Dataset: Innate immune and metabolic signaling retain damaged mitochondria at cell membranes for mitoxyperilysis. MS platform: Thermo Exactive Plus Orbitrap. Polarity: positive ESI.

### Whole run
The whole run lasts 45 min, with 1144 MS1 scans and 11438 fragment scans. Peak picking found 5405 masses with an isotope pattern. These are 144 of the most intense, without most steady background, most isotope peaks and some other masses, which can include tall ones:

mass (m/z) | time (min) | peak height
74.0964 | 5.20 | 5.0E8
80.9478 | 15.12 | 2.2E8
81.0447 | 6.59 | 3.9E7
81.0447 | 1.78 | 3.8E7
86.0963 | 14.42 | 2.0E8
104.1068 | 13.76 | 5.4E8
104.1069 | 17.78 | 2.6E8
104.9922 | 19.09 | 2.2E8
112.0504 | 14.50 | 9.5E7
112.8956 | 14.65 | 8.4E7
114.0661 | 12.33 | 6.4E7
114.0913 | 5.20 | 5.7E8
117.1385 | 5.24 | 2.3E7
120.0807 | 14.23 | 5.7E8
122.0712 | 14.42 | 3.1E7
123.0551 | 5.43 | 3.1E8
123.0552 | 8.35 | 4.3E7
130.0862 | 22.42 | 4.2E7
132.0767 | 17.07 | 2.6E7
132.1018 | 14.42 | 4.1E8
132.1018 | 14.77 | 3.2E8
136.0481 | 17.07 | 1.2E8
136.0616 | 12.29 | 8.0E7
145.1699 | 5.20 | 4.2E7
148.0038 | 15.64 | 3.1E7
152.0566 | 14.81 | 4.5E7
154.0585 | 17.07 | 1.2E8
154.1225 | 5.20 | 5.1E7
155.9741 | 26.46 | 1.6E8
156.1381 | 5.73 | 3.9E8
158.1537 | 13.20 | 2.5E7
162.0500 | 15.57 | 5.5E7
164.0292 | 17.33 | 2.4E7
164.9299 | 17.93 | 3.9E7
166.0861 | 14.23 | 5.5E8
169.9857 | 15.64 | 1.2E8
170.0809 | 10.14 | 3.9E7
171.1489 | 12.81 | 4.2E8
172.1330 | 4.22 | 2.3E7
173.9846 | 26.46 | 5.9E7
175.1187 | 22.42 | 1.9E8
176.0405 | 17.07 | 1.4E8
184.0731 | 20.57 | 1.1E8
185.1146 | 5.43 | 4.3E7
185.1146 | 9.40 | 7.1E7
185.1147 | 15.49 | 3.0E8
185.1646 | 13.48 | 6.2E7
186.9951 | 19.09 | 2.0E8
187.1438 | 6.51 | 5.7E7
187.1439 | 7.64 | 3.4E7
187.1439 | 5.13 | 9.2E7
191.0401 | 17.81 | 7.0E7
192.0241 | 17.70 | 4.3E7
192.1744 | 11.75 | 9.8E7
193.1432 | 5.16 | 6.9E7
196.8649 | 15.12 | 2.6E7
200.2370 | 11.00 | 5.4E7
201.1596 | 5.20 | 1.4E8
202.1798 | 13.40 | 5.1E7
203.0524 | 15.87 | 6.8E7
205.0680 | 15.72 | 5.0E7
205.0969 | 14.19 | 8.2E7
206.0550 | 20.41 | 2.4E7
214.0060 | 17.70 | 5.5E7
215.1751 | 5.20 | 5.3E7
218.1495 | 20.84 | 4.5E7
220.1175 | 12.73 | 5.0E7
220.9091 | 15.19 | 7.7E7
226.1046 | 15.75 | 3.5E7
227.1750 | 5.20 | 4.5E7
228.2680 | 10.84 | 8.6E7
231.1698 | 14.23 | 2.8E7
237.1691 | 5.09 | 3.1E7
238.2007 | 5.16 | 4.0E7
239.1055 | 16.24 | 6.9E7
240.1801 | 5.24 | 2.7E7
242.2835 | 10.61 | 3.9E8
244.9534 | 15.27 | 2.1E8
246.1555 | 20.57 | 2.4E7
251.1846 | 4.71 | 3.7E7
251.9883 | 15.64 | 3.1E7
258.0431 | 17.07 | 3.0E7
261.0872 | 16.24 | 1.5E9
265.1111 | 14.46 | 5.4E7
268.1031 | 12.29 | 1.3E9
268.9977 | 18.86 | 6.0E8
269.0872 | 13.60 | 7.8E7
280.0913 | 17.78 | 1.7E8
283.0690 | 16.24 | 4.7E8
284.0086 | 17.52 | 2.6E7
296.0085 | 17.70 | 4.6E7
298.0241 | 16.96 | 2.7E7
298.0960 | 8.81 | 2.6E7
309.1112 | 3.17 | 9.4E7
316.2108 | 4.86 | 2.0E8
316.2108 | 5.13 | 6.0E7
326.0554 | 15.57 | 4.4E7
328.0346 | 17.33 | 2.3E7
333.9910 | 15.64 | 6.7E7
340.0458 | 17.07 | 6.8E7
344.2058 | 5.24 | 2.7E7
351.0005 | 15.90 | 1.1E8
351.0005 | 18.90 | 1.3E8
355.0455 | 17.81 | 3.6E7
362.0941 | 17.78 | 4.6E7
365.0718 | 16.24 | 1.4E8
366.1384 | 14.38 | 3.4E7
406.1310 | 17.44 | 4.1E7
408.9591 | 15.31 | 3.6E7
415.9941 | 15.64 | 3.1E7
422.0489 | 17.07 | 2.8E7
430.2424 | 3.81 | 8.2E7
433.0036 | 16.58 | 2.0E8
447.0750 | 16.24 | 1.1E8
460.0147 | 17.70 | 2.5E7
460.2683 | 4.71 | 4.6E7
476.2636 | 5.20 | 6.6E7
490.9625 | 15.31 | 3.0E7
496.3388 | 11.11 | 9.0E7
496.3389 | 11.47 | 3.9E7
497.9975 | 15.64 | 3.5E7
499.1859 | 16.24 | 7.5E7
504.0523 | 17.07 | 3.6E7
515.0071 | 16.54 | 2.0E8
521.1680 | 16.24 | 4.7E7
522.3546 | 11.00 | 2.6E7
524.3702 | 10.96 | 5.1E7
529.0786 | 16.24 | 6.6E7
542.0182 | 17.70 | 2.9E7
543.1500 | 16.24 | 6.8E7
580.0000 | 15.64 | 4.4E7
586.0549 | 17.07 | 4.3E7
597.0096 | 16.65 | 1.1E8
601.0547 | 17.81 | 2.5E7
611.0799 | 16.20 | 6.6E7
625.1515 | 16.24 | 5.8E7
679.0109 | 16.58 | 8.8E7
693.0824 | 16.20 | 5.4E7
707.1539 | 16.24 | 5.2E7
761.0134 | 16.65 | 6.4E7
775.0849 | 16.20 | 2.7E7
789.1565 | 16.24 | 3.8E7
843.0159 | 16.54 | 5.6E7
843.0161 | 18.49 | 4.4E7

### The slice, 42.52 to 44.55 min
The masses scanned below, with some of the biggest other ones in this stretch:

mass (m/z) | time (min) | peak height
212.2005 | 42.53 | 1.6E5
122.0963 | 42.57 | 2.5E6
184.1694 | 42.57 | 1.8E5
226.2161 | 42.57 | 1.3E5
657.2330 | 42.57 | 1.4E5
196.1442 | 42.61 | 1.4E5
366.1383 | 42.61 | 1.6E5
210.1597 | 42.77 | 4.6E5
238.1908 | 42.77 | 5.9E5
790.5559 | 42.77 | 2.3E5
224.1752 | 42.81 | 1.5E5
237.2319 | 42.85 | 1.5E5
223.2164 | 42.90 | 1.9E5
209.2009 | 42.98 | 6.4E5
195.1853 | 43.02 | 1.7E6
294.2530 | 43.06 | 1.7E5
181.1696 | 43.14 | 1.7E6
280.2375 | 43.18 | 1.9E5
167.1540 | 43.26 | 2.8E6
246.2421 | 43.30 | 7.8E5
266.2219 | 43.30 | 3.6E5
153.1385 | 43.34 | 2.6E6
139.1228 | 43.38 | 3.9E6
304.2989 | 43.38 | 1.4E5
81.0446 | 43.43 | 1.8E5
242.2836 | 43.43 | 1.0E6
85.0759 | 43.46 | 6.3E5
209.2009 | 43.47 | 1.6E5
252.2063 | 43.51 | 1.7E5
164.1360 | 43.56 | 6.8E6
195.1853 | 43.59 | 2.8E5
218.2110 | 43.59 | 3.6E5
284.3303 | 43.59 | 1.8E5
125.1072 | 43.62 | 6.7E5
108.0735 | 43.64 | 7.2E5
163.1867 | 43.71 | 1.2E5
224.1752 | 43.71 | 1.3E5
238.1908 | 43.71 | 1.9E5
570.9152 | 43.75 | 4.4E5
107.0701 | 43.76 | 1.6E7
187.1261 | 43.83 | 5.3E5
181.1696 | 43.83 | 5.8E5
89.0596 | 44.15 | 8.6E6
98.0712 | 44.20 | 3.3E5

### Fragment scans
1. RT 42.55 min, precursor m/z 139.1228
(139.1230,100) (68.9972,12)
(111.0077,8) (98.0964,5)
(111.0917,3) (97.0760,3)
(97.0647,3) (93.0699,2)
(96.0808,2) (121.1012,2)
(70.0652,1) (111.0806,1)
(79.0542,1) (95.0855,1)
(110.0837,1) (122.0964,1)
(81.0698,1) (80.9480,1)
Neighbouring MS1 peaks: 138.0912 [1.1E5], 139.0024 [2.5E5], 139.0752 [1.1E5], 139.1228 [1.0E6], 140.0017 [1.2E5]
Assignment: Ion formula probably C8H15N2+.

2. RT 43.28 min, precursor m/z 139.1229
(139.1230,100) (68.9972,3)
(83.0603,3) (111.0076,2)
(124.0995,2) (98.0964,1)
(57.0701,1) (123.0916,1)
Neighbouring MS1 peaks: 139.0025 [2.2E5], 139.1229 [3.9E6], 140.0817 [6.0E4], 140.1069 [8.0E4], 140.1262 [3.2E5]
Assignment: Ion formula probably C8H15N2+. Confidence 0.60.
Possible structures (probability): 5-tert-butyl-2-methyl-1H-imidazole, Cc1ncc(C(C)(C)C)[nH]1 as [M+H]+: 0.07; C4mim, CCCCn1cc[n+](C)c1 as [M]+: 0.03; not listed: 0.90
Peak formulas, by exact mass: 57.0701 C4H9+; 83.0603 C4H7N2+; 98.0964 C6H12N+; 123.0916 C7H11N2+; 139.1230 C8H15N2+ precursor

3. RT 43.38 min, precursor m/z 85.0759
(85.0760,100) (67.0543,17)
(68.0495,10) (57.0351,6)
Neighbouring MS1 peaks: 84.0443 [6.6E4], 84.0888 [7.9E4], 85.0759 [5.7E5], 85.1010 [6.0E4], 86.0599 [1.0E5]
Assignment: Composition C4H9N2+; not identified further. A better scan would help confirm this.

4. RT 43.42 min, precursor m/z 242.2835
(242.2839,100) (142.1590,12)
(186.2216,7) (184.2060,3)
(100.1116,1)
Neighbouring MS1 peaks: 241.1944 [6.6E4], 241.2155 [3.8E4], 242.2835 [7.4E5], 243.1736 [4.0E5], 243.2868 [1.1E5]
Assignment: [M]+ of C16H36N: Tetrabutylammonium, CCCC[N+](CCCC)(CCCC)CCCC. Confidence 0.95. Class: Organonitrogen compounds.
Possible structures for C16H36N [M]+ (probability): Tetrabutylammonium, CCCC[N+](CCCC)(CCCC)CCCC: 0.95; not listed: 0.05
Peak formulas, by exact mass: 100.1116 C6H14N+; 142.1590 C9H20N+; 184.2060 C12H26N+; 186.2216 C12H28N+; 242.2839 C16H36N+ precursor

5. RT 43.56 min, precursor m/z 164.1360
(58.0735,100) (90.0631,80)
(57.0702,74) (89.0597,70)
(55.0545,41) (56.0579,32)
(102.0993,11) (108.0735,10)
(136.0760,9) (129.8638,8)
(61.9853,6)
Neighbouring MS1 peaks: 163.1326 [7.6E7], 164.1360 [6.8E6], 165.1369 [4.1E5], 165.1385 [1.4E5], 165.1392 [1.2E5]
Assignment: Losses from the precursor: C4H8 to 108.0735.

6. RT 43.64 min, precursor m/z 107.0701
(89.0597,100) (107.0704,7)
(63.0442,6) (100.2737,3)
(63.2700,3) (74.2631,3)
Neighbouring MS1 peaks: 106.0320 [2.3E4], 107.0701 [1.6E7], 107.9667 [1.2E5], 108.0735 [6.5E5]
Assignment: [M+H]+ of C4H10O3, probably Diethylene glycol, OCCOCCO. Confidence 0.71. Class: Organooxygen compounds.
Possible structures for C4H10O3 [M+H]+ (probability): Diethylene glycol, OCCOCCO: 0.71; not listed: 0.29
Peak formulas, by exact mass: 63.0442 C2H7O2+; 89.0597 C4H9O2+; 107.0704 C4H11O3+ precursor

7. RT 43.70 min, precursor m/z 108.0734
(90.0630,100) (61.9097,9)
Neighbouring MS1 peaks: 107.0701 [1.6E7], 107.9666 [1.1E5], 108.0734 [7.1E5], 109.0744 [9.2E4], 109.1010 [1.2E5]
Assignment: Ion formula probably C4H11O3+. What was isolated is the M+1 isotope of that ion.

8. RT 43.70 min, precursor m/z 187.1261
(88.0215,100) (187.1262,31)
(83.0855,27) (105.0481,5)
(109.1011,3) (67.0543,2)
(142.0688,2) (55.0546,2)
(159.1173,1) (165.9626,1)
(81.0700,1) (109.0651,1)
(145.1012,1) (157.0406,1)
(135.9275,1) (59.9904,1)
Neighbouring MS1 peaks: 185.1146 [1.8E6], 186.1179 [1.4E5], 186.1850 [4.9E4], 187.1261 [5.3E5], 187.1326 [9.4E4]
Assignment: [M+H]+ of C9H18N2S, probably 3-cyclohexyl-1,1-dimethylthiourea, CN(C)C(=S)NC1CCCCC1. Confidence 0.75.
Possible structures for C9H18N2S [M+H]+ (probability): 3-cyclohexyl-1,1-dimethylthiourea, CN(C)C(=S)NC1CCCCC1: 0.75; not listed: 0.25
Peak formulas, by exact mass: 83.0855 C6H11+; 88.0215 C3H6NS+; 105.0481 C3H9N2S+; 187.1262 C9H19N2S+ precursor

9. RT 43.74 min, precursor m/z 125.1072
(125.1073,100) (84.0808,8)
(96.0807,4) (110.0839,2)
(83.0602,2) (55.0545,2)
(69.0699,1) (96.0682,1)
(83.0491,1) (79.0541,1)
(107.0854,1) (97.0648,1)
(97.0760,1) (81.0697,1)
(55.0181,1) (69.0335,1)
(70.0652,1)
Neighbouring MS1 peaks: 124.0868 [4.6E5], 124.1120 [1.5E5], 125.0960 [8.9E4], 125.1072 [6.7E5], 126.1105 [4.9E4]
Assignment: Composition C7H13N2+; not identified further. Confidence 0.98.
Peak formulas, by exact mass: 55.0545 C4H7+; 69.0699 C5H9+; 70.0652 C4H8N+; 79.0541 C6H7+; 81.0697 C6H9+; 83.0602 C4H7N2+; 84.0808 C5H10N+; 96.0807 C6H10N+; 97.0760 C5H9N2+; 125.1073 C7H13N2+ precursor

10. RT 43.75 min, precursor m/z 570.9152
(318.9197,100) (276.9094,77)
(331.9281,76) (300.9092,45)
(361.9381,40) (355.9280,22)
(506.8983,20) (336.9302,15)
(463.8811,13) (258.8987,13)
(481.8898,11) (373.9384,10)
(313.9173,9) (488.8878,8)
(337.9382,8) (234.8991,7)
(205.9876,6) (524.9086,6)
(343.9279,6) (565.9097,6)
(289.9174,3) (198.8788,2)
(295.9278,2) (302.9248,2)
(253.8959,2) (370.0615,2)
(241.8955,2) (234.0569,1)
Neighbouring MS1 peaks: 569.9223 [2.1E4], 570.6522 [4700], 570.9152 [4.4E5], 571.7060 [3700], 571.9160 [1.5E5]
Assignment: Reads as inorganic or metal-containing ion. Confidence 0.80.

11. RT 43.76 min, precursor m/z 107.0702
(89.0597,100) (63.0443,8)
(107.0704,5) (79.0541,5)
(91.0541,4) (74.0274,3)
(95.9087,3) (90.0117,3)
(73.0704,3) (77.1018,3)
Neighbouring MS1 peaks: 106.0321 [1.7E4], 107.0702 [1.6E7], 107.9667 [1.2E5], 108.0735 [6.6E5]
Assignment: [M+H]+ of C4H10O3, probably Diethylene glycol, OCCOCCO. Confidence 0.71. Class: Organooxygen compounds.
Possible structures for C4H10O3 [M+H]+ (probability): Diethylene glycol, OCCOCCO: 0.71; not listed: 0.29
Peak formulas, by exact mass: 63.0443 C2H7O2+; 89.0597 C4H9O2+; 107.0704 C4H11O3+ precursor

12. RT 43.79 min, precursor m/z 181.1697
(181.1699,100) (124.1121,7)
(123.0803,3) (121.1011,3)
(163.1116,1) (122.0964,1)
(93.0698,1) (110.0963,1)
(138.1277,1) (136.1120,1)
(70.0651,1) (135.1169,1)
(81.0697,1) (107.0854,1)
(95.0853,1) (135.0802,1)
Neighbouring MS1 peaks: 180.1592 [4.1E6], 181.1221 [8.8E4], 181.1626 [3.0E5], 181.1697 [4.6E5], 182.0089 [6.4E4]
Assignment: Composition C11H21N2+; not identified further. Confidence 0.93.
Peak formulas, by exact mass: 70.0651 C4H8N+; 81.0697 C6H9+; 93.0698 C7H9+; 95.0853 C7H11+; 107.0854 C8H11+; 110.0963 C7H12N+; 121.1011 C9H13+; 122.0964 C8H12N+; 124.1121 C8H14N+; 135.1169 C10H15+; 136.1120 C9H14N+; 138.1277 C9H16N+; 181.1699 C11H21N2+ precursor

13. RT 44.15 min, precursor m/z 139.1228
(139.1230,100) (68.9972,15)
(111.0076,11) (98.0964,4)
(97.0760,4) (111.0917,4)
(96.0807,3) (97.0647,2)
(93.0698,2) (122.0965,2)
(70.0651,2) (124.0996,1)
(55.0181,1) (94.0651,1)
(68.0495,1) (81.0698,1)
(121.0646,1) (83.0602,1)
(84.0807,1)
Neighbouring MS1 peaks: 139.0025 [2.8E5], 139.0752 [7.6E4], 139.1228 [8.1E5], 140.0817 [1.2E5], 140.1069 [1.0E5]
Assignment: Ion formula probably C8H15N2+.

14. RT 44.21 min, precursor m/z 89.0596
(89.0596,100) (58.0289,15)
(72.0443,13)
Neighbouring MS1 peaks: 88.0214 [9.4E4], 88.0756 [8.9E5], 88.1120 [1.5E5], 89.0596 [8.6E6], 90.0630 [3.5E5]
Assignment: Composition C4H9O2+; not identified further. This ion alone may not settle the call.

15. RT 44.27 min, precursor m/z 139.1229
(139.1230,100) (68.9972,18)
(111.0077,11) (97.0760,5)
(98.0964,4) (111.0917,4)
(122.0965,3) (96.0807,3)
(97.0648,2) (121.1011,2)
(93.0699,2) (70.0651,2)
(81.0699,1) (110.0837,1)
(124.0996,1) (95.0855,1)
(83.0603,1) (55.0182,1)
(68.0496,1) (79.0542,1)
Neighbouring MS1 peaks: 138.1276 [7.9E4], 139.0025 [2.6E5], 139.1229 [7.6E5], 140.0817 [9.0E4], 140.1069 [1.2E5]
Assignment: Ion formula probably C8H15N2+.

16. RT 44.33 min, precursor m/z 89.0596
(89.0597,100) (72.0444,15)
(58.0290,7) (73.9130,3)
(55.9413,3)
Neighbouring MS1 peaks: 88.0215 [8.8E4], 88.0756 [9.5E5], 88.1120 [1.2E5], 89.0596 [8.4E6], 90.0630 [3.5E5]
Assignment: Ion formula probably C4H9O2+.

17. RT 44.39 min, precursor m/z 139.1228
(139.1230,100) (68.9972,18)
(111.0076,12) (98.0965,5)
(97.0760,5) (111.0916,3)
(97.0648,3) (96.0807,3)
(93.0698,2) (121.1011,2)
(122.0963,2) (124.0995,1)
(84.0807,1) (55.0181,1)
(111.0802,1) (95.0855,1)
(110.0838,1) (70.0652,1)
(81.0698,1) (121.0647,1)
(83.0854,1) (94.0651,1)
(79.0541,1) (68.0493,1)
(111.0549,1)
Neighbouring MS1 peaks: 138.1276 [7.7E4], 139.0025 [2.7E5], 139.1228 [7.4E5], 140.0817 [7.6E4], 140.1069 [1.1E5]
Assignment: Ion formula probably C8H15N2+.

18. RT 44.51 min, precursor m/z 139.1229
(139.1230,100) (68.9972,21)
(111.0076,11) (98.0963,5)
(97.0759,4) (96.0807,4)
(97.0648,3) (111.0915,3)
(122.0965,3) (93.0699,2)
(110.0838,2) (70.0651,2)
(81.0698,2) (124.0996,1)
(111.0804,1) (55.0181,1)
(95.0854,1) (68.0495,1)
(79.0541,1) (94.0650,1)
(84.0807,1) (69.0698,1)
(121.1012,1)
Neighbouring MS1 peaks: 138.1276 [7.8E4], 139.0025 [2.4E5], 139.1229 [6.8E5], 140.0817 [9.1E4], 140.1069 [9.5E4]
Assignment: Ion formula probably C8H15N2+.

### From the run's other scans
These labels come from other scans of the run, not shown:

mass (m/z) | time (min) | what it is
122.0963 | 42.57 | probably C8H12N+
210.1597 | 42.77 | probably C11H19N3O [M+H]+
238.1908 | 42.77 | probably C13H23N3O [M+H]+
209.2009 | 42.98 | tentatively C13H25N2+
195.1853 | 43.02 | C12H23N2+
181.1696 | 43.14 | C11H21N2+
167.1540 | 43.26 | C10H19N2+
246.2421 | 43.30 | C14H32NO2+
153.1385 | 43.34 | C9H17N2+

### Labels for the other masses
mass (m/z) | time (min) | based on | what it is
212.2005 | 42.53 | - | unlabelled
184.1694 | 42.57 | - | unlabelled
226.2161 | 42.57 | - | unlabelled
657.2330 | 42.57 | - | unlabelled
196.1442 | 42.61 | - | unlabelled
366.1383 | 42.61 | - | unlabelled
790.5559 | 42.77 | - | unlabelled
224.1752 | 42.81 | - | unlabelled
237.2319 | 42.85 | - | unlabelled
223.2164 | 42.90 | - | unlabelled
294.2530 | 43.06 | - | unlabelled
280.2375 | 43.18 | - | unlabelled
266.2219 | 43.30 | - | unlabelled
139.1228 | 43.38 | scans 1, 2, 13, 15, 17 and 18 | tentatively C8H15N2+
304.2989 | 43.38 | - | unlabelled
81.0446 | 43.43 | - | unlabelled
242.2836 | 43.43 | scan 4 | Tetrabutylammonium, C16H36N [M]+, usually a lab contaminant
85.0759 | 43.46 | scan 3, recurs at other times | probably C4H9N2+ (perhaps background, or a peak's tail)
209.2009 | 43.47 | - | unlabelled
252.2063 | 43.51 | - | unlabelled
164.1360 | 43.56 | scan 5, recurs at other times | unlabelled (perhaps background, or a peak's tail)
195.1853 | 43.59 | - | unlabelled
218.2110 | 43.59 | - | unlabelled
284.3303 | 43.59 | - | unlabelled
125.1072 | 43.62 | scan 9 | C7H13N2+
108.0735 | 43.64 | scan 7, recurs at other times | perhaps an isotope peak of C4H11O3+ (perhaps background, or a peak's tail)
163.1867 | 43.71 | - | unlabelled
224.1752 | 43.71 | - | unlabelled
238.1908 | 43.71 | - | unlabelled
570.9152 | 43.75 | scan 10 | probably an inorganic or metal-containing ion
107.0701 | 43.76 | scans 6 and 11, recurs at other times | likely Diethylene glycol, C4H10O3 [M+H]+, usually a lab contaminant (perhaps background, or a peak's tail)
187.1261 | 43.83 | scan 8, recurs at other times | likely 3-cyclohexyl-1,1-dimethylthiourea, C9H18N2S [M+H]+ (perhaps background, or a peak's tail)
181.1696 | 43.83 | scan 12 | C11H21N2+
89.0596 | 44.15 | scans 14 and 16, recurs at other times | probably C4H9O2+ (perhaps background, or a peak's tail)
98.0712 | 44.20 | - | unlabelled